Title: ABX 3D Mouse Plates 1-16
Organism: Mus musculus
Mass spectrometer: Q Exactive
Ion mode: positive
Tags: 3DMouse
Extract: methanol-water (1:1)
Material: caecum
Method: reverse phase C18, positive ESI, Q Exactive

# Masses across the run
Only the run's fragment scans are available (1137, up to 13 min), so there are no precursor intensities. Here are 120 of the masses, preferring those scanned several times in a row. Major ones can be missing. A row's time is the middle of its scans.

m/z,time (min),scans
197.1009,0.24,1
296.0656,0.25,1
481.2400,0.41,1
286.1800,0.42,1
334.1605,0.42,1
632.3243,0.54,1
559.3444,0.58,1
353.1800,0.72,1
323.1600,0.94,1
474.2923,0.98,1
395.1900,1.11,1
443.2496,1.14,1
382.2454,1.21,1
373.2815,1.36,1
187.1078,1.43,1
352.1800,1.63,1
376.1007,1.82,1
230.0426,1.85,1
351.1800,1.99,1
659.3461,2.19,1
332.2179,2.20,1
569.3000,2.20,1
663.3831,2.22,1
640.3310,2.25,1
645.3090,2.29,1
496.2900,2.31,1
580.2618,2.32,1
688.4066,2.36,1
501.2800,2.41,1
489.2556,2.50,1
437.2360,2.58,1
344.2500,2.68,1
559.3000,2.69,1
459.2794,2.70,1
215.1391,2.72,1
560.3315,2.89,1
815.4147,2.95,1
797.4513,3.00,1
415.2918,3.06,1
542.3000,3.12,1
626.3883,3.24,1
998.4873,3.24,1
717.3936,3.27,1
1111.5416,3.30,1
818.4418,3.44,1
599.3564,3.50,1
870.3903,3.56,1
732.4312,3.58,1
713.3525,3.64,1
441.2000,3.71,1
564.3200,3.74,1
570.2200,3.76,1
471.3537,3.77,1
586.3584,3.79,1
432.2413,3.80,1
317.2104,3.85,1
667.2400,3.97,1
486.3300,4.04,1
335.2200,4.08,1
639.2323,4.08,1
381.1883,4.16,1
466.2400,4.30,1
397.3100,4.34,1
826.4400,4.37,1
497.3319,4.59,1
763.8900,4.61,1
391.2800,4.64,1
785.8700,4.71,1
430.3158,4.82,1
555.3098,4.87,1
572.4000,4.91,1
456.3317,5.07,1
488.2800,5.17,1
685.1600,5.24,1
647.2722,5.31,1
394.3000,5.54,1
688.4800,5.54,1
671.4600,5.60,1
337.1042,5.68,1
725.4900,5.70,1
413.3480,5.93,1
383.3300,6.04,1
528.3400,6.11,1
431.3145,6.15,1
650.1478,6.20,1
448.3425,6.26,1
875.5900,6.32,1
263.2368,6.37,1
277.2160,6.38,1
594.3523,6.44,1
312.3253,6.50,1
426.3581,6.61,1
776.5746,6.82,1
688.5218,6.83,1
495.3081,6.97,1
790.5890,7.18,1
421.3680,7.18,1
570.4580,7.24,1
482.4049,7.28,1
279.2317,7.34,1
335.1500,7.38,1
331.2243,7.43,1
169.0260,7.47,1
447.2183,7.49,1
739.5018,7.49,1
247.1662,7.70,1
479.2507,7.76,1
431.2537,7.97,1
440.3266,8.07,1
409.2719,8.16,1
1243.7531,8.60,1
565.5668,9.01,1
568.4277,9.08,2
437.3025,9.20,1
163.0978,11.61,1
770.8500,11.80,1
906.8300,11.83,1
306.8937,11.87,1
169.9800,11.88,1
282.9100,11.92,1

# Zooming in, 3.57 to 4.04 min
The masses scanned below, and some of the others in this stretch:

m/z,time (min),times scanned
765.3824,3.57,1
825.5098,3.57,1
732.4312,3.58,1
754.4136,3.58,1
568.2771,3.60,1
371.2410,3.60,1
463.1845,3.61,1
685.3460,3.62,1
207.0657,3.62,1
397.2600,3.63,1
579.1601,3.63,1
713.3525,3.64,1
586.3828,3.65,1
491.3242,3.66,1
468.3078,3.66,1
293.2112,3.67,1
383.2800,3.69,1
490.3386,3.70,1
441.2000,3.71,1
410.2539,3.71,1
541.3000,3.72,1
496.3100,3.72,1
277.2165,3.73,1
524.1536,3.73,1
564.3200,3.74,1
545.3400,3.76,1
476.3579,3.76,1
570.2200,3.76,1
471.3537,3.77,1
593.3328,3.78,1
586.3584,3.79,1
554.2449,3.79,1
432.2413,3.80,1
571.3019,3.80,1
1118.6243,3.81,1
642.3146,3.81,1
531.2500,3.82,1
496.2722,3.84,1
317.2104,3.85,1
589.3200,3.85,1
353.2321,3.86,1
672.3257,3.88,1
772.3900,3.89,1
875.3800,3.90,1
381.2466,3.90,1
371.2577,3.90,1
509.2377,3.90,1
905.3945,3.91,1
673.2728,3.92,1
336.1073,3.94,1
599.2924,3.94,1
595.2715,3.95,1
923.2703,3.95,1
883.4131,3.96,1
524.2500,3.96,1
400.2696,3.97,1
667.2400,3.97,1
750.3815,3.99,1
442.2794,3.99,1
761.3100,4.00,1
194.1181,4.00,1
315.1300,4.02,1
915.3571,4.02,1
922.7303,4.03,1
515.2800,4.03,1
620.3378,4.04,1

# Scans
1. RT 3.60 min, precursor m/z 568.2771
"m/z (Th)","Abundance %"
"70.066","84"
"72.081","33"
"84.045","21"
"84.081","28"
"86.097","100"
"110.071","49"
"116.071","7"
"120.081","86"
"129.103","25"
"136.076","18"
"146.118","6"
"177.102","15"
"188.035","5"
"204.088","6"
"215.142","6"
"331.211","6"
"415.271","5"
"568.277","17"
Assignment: Small ions: 120.081 C8H10N+, 116.071 C5H10NO2+, 110.071 C5H8N3+, 86.097 C5H12N+, 84.081 C5H10N+, 84.045 C4H6NO+, 72.081 C4H10N+, 70.066 C4H8N+. Commonly read as 120.081 (phenylalanine immonium), 110.071 (histidine immonium), 86.097 (leucine or isoleucine immonium), though other structures fit.

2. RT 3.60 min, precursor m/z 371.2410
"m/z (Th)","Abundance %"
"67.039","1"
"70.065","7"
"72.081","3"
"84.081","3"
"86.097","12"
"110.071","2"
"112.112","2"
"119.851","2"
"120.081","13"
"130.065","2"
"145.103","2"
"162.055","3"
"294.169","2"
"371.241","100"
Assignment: Small ions: 130.065 C9H8N+, 120.081 C8H10N+, 112.112 C7H14N+, 110.071 C5H8N3+, 86.097 C5H12N+, 84.081 C5H10N+, 72.081 C4H10N+, 70.065 C4H8N+. Commonly read as 120.081 (phenylalanine immonium), 86.097 (leucine or isoleucine immonium), 84.081 (lysine or pipecolate immonium), though other structures fit.

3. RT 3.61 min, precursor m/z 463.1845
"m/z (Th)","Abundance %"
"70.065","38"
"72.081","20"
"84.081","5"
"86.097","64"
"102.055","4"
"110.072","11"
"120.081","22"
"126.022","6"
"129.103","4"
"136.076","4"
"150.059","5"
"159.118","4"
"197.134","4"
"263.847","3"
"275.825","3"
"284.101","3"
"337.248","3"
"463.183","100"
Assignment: [M+Na]+ of C24H28N2O6; best candidate, uncertain: Diferuloyl putrescine, COc1cc(C=CC(=O)NCCCCNC(=O)C=Cc2ccc(O)c(OC)c2)ccc1O. Likely class: Cinnamic acids and derivatives.
Chance of each structure for C24H28N2O6 [M+Na]+:
Diferuloyl putrescine, COc1cc(C=CC(=O)NCCCCNC(=O)C=Cc2ccc(O)c(OC)c2)ccc1O: 66%
COc1ccc(C=CC(=O)NCCCCNC(=O)C=Cc2ccc(OC)c(O)c2)cc1O: 5%
something else: 29%
Assigned peaks:
463.183 precursor
159.118 C12H15+
136.076 C8H10NO+
120.081 C8H10N+
102.055 C4H8NO2+
86.097 C5H12N+
84.081 C5H10N+
72.081 C4H10N+
70.065 C4H8N+

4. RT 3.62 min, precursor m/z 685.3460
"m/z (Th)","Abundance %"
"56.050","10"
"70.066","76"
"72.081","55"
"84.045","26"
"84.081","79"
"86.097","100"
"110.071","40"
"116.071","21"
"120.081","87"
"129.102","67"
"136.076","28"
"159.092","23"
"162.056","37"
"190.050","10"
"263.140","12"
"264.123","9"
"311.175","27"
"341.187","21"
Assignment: Small ions: 159.092 C10H11N2+, 136.076 C8H10NO+, 120.081 C8H10N+, 116.071 C5H10NO2+, 110.071 C5H8N3+, 86.097 C5H12N+, 84.081 C5H10N+, 84.045 C4H6NO+, 72.081 C4H10N+, 70.066 C4H8N+, 56.050 C3H6N+. Commonly read as 159.092 (tryptophan immonium), 136.076 (tyrosine immonium), 120.081 (phenylalanine immonium), though other structures fit.

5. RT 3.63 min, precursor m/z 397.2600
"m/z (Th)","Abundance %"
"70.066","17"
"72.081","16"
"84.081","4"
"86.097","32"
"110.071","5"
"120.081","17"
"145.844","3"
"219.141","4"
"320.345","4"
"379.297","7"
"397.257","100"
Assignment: Tentative formulas, best first: C23H33N4O2+ 0.74. If right, neutral C23H32N4O2, [M+H]+. If C23H33N4O2+: assigned ions: 120.081 C8H10N+, 110.071 C5H8N3+, 86.097 C5H12N+, 84.081 C5H10N+, 72.081 C4H10N+, 70.066 C4H8N+.

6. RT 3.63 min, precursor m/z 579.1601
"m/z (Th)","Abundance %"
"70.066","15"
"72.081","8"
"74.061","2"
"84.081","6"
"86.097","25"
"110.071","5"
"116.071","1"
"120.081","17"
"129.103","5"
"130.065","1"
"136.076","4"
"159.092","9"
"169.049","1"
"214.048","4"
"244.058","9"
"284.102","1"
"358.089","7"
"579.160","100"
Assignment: Small ions: 159.092 C10H11N2+, 136.076 C8H10NO+, 130.065 C9H8N+, 120.081 C8H10N+, 116.071 C5H10NO2+, 110.071 C5H8N3+, 86.097 C5H12N+, 84.081 C5H10N+, 74.061 C3H8NO+, 72.081 C4H10N+, 70.066 C4H8N+. Commonly read as 159.092 (tryptophan immonium), 120.081 (phenylalanine immonium), 110.071 (histidine immonium), though other structures fit.

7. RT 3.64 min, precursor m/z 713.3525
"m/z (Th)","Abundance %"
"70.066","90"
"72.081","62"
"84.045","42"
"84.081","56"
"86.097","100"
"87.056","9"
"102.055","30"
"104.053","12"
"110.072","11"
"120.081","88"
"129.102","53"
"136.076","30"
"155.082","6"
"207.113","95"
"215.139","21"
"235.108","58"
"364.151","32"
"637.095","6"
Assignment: Small ions: 136.076 C8H10NO+, 120.081 C8H10N+, 102.055 C4H8NO2+, 87.056 C3H7N2O+, 86.097 C5H12N+, 84.081 C5H10N+, 84.045 C4H6NO+, 72.081 C4H10N+, 70.066 C4H8N+. Commonly read as 136.076 (tyrosine immonium), 120.081 (phenylalanine immonium), 86.097 (leucine or isoleucine immonium), though other structures fit.

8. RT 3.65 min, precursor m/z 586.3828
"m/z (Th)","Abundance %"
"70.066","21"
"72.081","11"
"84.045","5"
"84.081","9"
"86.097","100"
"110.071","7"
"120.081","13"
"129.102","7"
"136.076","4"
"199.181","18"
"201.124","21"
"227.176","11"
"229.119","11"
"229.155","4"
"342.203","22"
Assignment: Ion C28H52N5O8+, likely [M+H]+ of C28H51N5O8; structure open.
Assigned peaks:
342.203 C16H28N3O5+
229.155 C11H21N2O3+
229.119 C10H17N2O4+
227.176 C12H23N2O2+
201.124 C9H17N2O3+
199.181 C11H23N2O+
136.076 C8H10NO+
120.081 C8H10N+
110.071 C5H8N3+
86.097 C5H12N+
84.081 C5H10N+
84.045 C4H6NO+
72.081 C4H10N+
70.066 C4H8N+

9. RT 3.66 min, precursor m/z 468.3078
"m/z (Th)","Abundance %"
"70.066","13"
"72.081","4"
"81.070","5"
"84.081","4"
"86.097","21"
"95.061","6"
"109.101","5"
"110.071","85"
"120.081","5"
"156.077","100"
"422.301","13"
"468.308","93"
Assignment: Ion C24H42N3O6+, likely [M+H]+ of C24H41N3O6; structure open. A better scan would help confirm this.
Assigned peaks:
468.308 precursor
422.301 C23H40N3O4+
156.077 C6H10N3O2+
120.081 C8H10N+
110.071 C5H8N3+
109.101 C8H13+
95.061 C5H7N2+
86.097 C5H12N+
84.081 C5H10N+
81.070 C6H9+
72.081 C4H10N+
70.066 C4H8N+

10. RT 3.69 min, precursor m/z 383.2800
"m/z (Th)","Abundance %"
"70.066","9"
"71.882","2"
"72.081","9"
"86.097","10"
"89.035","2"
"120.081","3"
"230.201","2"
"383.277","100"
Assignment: Small ions: 120.081 C8H10N+, 86.097 C5H12N+, 72.081 C4H10N+, 70.066 C4H8N+. Commonly read as 120.081 (phenylalanine immonium), 86.097 (leucine or isoleucine immonium), 70.066 (proline immonium), though other structures fit.

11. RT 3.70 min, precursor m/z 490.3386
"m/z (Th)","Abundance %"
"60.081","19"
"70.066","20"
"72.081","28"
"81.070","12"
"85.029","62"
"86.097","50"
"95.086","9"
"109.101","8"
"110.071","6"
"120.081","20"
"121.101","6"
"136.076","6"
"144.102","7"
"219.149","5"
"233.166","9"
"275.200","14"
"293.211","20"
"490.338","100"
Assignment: Tentatively the lipid CAR 18:1;O4 (C25H47NO8, [M+H]+). A better scan would help confirm this.
Assigned peaks:
490.338 precursor
144.102 C7H14NO2+
136.076 C8H10NO+
121.101 C9H13+
120.081 C8H10N+
109.101 C8H13+
95.086 C7H11+
86.097 C5H12N+
85.029 C4H5O2+
81.070 C6H9+
72.081 C4H10N+
70.066 C4H8N+
60.081 C3H10N+

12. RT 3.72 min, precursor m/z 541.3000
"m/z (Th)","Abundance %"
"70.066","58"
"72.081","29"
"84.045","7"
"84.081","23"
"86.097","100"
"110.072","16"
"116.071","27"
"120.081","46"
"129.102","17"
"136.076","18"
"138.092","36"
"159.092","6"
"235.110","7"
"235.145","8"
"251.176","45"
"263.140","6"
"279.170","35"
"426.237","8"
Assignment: Tentative composition C29H41N4O6+. A better scan would help confirm this.
Assigned peaks:
426.237 C24H32N3O4+
279.170 C15H23N2O3+
263.140 C14H19N2O3+
251.176 C14H23N2O2+
235.145 C13H19N2O2+
159.092 C10H11N2+
138.092 C8H12NO+
136.076 C8H10NO+
120.081 C8H10N+
116.071 C5H10NO2+
110.072 C5H8N3+
86.097 C5H12N+
84.081 C5H10N+
84.045 C4H6NO+
72.081 C4H10N+
70.066 C4H8N+

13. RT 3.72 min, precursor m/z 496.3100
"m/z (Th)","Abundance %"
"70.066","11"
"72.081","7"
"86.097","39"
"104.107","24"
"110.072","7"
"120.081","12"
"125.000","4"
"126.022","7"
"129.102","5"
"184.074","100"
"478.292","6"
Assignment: Small ions: 120.081 C8H10N+, 104.107 C5H14NO+, 86.097 C5H12N+, 72.081 C4H10N+, 70.066 C4H8N+. Commonly read as 104.107 (choline), though other structures fit.

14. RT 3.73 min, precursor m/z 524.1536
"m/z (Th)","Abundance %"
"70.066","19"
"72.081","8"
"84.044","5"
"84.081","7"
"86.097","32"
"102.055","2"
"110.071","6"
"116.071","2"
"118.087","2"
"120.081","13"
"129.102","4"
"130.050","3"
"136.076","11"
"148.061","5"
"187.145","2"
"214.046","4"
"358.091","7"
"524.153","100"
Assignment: Tentative formulas, best first: C19H30N3O12S+ 0.50. If right, neutral C19H29N3O12S, [M+H]+. If C19H30N3O12S+: assigned product ions: 214.046 C7H8N3O5+, 187.145 C9H19N2O2+, 148.061 C5H10NO4+, 136.076 C8H10NO+, 130.050 C5H8NO3+, 120.081 C8H10N+, 118.087 C5H12NO2+, 116.071 C5H10NO2+, 110.071 C5H8N3+, 102.055 C4H8NO2+, 86.097 C5H12N+, 84.081 C5H10N+, 84.044 C4H6NO+, 72.081 C4H10N+, 70.066 C4H8N+.

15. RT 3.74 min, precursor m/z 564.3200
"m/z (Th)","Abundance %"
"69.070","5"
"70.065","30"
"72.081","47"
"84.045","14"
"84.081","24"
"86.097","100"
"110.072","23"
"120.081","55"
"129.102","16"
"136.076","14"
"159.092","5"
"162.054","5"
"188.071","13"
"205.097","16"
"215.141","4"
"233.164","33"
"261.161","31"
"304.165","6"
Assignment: Tentative composition C28H46N5O5S+. Another ion of the same compound would help confirm this.
Assigned peaks:
304.165 C16H22N3O3+
261.161 C15H21N2O2+
205.097 C11H13N2O2+
188.071 C11H10NO2+
159.092 C10H11N2+
136.076 C8H10NO+
120.081 C8H10N+
110.072 C5H8N3+
86.097 C5H12N+
84.081 C5H10N+
84.045 C4H6NO+
72.081 C4H10N+
70.065 C4H8N+
69.070 C5H9+

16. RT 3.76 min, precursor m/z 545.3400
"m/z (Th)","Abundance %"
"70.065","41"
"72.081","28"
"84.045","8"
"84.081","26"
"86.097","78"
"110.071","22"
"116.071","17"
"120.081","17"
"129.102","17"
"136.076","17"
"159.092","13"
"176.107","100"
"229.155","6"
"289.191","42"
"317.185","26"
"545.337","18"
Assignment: Small ions: 159.092 C10H11N2+, 120.081 C8H10N+, 116.071 C5H10NO2+, 110.071 C5H8N3+, 86.097 C5H12N+, 84.081 C5H10N+, 84.045 C4H6NO+, 72.081 C4H10N+, 70.065 C4H8N+. Commonly read as 120.081 (phenylalanine immonium), 110.071 (histidine immonium), 86.097 (leucine or isoleucine immonium), though other structures fit.

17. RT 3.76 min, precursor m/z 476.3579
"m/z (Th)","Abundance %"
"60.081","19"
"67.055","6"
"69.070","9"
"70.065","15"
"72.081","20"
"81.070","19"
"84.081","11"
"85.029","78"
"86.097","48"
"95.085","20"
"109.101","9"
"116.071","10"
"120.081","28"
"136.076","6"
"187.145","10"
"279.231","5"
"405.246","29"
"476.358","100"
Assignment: Tentatively the lipid CAR 18:0;O3 (C25H49NO7, [M+H]+).
Assigned peaks:
476.358 precursor
136.076 C8H10NO+
120.081 C8H10N+
116.071 C5H10NO2+
109.101 C8H13+
95.085 C7H11+
86.097 C5H12N+
85.029 C4H5O2+
84.081 C5H10N+
81.070 C6H9+
72.081 C4H10N+
70.065 C4H8N+
69.070 C5H9+
67.055 C5H7+
60.081 C3H10N+

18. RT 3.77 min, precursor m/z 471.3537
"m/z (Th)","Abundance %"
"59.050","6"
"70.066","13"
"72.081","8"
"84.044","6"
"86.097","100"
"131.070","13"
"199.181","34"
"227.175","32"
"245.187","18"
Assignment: The ion is C24H47N4O5+.
Assigned peaks:
245.187 C12H25N2O3+
227.175 C12H23N2O2+
199.181 C11H23N2O+
131.070 C6H11O3+
86.097 C5H12N+
84.044 C4H6NO+
72.081 C4H10N+
70.066 C4H8N+
59.050 C3H7O+

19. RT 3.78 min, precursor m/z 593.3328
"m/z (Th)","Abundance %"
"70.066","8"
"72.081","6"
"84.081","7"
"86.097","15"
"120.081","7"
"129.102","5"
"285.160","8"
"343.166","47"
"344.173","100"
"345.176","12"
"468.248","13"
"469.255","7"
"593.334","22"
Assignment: Ion C33H45N4O6+, likely [M+H]+ of C33H44N4O6; structure open. Likely class: Tetrapyrroles and derivatives.
Chance of each structure for C33H44N4O6 [M+H]+:
CCC1=C(C)C(Cc2[nH]c(C=C3N=C(CC4NC(=O)C(C)C4CC)C(C)=C3CCC(=O)O)c(CCC(=O)O)c2C)NC1=O (in silico): 16%
something else: 84%
Assigned peaks:
593.334 precursor
468.248 C26H34N3O5+
344.173 C19H24N2O4+•
343.166 C19H23N2O4+
285.160 C17H21N2O2+
120.081 C8H10N+
86.097 C5H12N+
84.081 C5H10N+
72.081 C4H10N+
70.066 C4H8N+

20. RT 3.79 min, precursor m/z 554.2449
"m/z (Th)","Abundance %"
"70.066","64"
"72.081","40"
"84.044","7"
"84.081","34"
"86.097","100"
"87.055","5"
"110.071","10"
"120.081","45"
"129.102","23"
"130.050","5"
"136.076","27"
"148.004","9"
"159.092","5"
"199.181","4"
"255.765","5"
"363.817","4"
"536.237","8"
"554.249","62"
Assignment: Small ions: 159.092 C10H11N2+, 136.076 C8H10NO+, 120.081 C8H10N+, 110.071 C5H8N3+, 86.097 C5H12N+, 84.081 C5H10N+, 84.044 C4H6NO+, 72.081 C4H10N+, 70.066 C4H8N+. Commonly read as 136.076 (tyrosine immonium), 120.081 (phenylalanine immonium), 86.097 (leucine or isoleucine immonium), though other structures fit.

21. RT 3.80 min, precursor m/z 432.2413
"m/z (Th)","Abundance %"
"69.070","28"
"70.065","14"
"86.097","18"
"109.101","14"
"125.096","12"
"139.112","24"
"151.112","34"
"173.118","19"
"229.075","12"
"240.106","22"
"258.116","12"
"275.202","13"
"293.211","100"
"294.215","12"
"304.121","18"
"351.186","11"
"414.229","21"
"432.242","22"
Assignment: Tentative composition C21H38NO6S+. A better scan would help confirm this.
Assigned peaks:
432.242 precursor
304.121 C13H22NO5S+
293.211 C18H29O3+
275.202 C18H27O2+
258.116 C12H20NO3S+
240.106 C12H18NO2S+
229.075 C7H17O6S+
173.118 C9H17O3+
151.112 C10H15O+
139.112 C9H15O+
125.096 C8H13O+
109.101 C8H13+
86.097 C5H12N+
70.065 C4H8N+
69.070 C5H9+

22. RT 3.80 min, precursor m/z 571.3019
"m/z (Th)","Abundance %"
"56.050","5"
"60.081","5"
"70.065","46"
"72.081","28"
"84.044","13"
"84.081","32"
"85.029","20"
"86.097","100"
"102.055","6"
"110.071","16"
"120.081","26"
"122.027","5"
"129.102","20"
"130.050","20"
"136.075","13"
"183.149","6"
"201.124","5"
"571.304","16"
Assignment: Small ions: 130.050 C5H8NO3+, 120.081 C8H10N+, 102.055 C4H8NO2+, 86.097 C5H12N+, 85.029 C4H5O2+, 84.081 C5H10N+, 84.044 C4H6NO+, 72.081 C4H10N+, 70.065 C4H8N+, 60.081 C3H10N+. Commonly read as 120.081 (phenylalanine immonium), 86.097 (leucine or isoleucine immonium), 85.029 (the acylcarnitine marker), though other structures fit. Tentative formulas, best first: C31H43N2O8+ 0.29.

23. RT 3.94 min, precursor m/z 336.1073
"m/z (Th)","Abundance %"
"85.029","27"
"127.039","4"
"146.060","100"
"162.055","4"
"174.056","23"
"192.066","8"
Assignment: The ion is C16H18NO7+.
Chance of each structure for C16H19NO8 [M+H-H2O]+:
2-oxindole-3-acetyl-glucose, O=C(CC1C(=O)Nc2ccccc21)OC1OC(CO)C(O)C(O)C1O: 8%
O=C(CC1C(=O)Nc2ccccc21)OCC1OC(O)C(O)C(O)C1O (in silico): 5%
something else: 87%
Assigned peaks:
192.066 C10H10NO3+
174.056 C10H8NO2+
162.055 C9H8NO2+
146.060 C9H8NO+
127.039 C6H7O3+
85.029 C4H5O2+

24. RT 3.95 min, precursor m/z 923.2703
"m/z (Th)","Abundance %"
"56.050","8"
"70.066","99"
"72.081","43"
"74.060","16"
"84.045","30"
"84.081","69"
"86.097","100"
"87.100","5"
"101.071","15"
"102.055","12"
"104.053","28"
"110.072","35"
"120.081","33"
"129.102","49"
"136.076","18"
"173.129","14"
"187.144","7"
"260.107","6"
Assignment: Small ions: 136.076 C8H10NO+, 120.081 C8H10N+, 102.055 C4H8NO2+, 101.071 C4H9N2O+, 86.097 C5H12N+, 84.081 C5H10N+, 84.045 C4H6NO+, 74.060 C3H8NO+, 72.081 C4H10N+, 70.066 C4H8N+, 56.050 C3H6N+. Commonly read as 136.076 (tyrosine immonium), 120.081 (phenylalanine immonium), 86.097 (leucine or isoleucine immonium), though other structures fit.

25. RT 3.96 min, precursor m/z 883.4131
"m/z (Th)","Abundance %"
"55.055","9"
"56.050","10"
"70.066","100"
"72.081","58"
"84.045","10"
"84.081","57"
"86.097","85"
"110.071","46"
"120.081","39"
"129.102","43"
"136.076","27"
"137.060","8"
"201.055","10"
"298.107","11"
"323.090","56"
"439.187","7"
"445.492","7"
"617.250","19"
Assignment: Small ions: 136.076 C8H10NO+, 120.081 C8H10N+, 110.071 C5H8N3+, 86.097 C5H12N+, 84.081 C5H10N+, 84.045 C4H6NO+, 72.081 C4H10N+, 70.066 C4H8N+, 56.050 C3H6N+, 55.055 C4H7+. Commonly read as 136.076 (tyrosine immonium), 120.081 (phenylalanine immonium), 110.071 (histidine immonium), though other structures fit.

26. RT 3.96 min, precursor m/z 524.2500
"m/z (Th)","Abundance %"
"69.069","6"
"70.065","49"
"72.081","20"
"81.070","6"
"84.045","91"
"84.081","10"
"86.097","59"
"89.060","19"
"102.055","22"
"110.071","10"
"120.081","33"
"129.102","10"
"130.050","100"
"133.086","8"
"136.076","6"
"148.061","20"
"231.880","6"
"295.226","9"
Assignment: Tentative formulas, best first: C26H38NO10+ 0.75. If C26H38NO10+: assigned ions: 295.226 C18H31O3+, 133.086 C6H13O3+, 89.060 C4H9O2+, 81.070 C6H9+, 69.069 C5H9+.

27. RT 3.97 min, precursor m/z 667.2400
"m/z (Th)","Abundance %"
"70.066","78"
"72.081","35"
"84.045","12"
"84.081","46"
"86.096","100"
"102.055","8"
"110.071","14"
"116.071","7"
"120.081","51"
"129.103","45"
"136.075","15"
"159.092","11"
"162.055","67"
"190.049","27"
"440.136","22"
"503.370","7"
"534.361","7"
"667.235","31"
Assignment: Small ions: 159.092 C10H11N2+, 120.081 C8H10N+, 116.071 C5H10NO2+, 110.071 C5H8N3+, 102.055 C4H8NO2+, 86.096 C5H12N+, 84.081 C5H10N+, 84.045 C4H6NO+, 72.081 C4H10N+, 70.066 C4H8N+. Commonly read as 120.081 (phenylalanine immonium), 86.096 (leucine or isoleucine immonium), 84.081 (lysine or pipecolate immonium), though other structures fit.

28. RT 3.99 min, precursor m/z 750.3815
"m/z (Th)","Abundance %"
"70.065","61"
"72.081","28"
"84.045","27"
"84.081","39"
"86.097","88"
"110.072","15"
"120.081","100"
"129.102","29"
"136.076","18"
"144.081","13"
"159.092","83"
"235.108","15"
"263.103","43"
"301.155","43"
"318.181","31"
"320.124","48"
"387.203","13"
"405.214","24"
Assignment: Ion C38H52N7O9+, likely [M+H]+ of C38H51N7O9; structure open. Likely class: Polypeptides.
Assigned peaks:
320.124 C15H18N3O5+
318.181 C17H24N3O3+
301.155 C17H21N2O3+
263.103 C13H15N2O4+
235.108 C12H15N2O3+
159.092 C10H11N2+
144.081 C10H10N+
136.076 C8H10NO+
120.081 C8H10N+
110.072 C5H8N3+
86.097 C5H12N+
84.081 C5H10N+
84.045 C4H6NO+
72.081 C4H10N+
70.065 C4H8N+

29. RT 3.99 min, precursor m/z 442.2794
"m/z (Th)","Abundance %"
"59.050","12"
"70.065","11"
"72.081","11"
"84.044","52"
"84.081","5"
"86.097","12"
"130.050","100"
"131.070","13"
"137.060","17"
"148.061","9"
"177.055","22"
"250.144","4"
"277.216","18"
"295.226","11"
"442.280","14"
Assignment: Small ions: 130.050 C5H8NO3+, 86.097 C5H12N+, 84.044 C4H6NO+, 72.081 C4H10N+, 70.065 C4H8N+, 59.050 C3H7O+. Commonly read as 84.044 (glutamate or glutamine fragment), though other structures fit.

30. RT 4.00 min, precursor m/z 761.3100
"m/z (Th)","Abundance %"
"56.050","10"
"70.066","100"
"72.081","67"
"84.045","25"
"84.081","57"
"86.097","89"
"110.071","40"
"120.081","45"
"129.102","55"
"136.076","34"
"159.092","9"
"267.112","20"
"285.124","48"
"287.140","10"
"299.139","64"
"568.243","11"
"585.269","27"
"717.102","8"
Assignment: Small ions: 159.092 C10H11N2+, 120.081 C8H10N+, 110.071 C5H8N3+, 86.097 C5H12N+, 84.081 C5H10N+, 84.045 C4H6NO+, 72.081 C4H10N+, 70.066 C4H8N+, 56.050 C3H6N+. Commonly read as 120.081 (phenylalanine immonium), 110.071 (histidine immonium), 86.097 (leucine or isoleucine immonium), though other structures fit.

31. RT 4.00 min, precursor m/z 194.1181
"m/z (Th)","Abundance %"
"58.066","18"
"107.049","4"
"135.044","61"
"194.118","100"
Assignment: [M]+ of C11H16NO2; best candidate, uncertain: (4-carboxyphenyl)methyl-trimethylazanium, C[N+](C)(C)Cc1ccc(C(=O)O)cc1.
Chance of each structure for C11H16NO2 [M]+:
(4-carboxyphenyl)methyl-trimethylazanium, C[N+](C)(C)Cc1ccc(C(=O)O)cc1: 57%
(3-carboxyphenyl)methyl-trimethylazanium, C[N+](C)(C)Cc1cccc(C(=O)O)c1: 6%
something else: 37%
Assigned peaks:
194.118 precursor
135.044 C8H7O2+
107.049 C7H7O+
58.066 C3H8N+

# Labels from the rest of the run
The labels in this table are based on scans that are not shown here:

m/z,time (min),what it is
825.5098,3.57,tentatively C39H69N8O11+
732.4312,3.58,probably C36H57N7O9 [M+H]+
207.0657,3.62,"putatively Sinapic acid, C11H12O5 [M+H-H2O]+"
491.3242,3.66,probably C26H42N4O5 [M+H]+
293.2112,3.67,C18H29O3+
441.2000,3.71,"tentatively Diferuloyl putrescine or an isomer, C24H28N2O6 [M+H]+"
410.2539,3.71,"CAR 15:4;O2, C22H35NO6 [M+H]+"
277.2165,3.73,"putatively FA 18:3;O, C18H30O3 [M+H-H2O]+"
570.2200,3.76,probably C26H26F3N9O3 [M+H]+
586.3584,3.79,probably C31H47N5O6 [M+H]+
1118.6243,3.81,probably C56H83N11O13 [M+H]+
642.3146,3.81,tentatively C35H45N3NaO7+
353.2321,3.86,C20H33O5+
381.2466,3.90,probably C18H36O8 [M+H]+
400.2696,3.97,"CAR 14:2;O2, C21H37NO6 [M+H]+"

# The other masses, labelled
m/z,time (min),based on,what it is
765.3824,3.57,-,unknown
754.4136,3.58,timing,probably [M+Na]+ of the molecule that gives 732.4312 (C36H57N7O9)
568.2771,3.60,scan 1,unknown
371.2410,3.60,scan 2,unknown
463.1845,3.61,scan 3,"tentatively Diferuloyl putrescine, C24H28N2O6 [M+Na]+"
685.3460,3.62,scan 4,unknown
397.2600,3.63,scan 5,unknown
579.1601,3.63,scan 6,unknown
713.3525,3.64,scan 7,unknown
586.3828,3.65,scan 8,probably C28H51N5O8 [M+H]+
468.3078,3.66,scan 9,probably C24H41N3O6 [M+H]+
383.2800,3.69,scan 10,unknown
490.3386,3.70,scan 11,"tentatively CAR 18:1;O4, C25H47NO8 [M+H]+"
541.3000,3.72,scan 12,tentatively C29H41N4O6+
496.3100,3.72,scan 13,unknown
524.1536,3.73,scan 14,unknown
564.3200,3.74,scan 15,tentatively C28H46N5O5S+
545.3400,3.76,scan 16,unknown
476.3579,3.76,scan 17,"tentatively CAR 18:0;O3, C25H49NO7 [M+H]+"
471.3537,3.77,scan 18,C24H47N4O5+
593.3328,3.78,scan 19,probably C33H44N4O6 [M+H]+
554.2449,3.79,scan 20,unknown
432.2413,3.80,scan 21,tentatively C21H38NO6S+
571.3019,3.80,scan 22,unknown
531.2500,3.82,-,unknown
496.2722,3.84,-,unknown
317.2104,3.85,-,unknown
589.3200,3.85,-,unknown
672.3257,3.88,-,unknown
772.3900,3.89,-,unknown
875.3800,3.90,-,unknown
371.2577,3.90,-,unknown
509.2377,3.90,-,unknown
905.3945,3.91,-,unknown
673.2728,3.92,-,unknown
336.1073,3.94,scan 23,C16H18NO7+
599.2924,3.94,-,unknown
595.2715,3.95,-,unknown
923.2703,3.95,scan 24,unknown
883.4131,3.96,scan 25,unknown
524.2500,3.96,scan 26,unknown
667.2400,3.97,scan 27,unknown
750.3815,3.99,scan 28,probably C38H51N7O9 [M+H]+
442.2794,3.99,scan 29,unknown
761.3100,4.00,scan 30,unknown
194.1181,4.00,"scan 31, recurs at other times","tentatively (4-carboxyphenyl)methyl-trimethylazanium, C11H16NO2 [M]+, usually a lab contaminant (perhaps background, or a peak's tail)"
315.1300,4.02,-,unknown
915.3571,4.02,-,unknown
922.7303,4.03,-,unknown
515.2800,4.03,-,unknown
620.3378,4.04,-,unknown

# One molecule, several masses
- At 3.58 min, 2 masses probably come from one molecule, C36H57N7O9: 732.4312 [M+H]+ and 754.4136 [M+Na]+.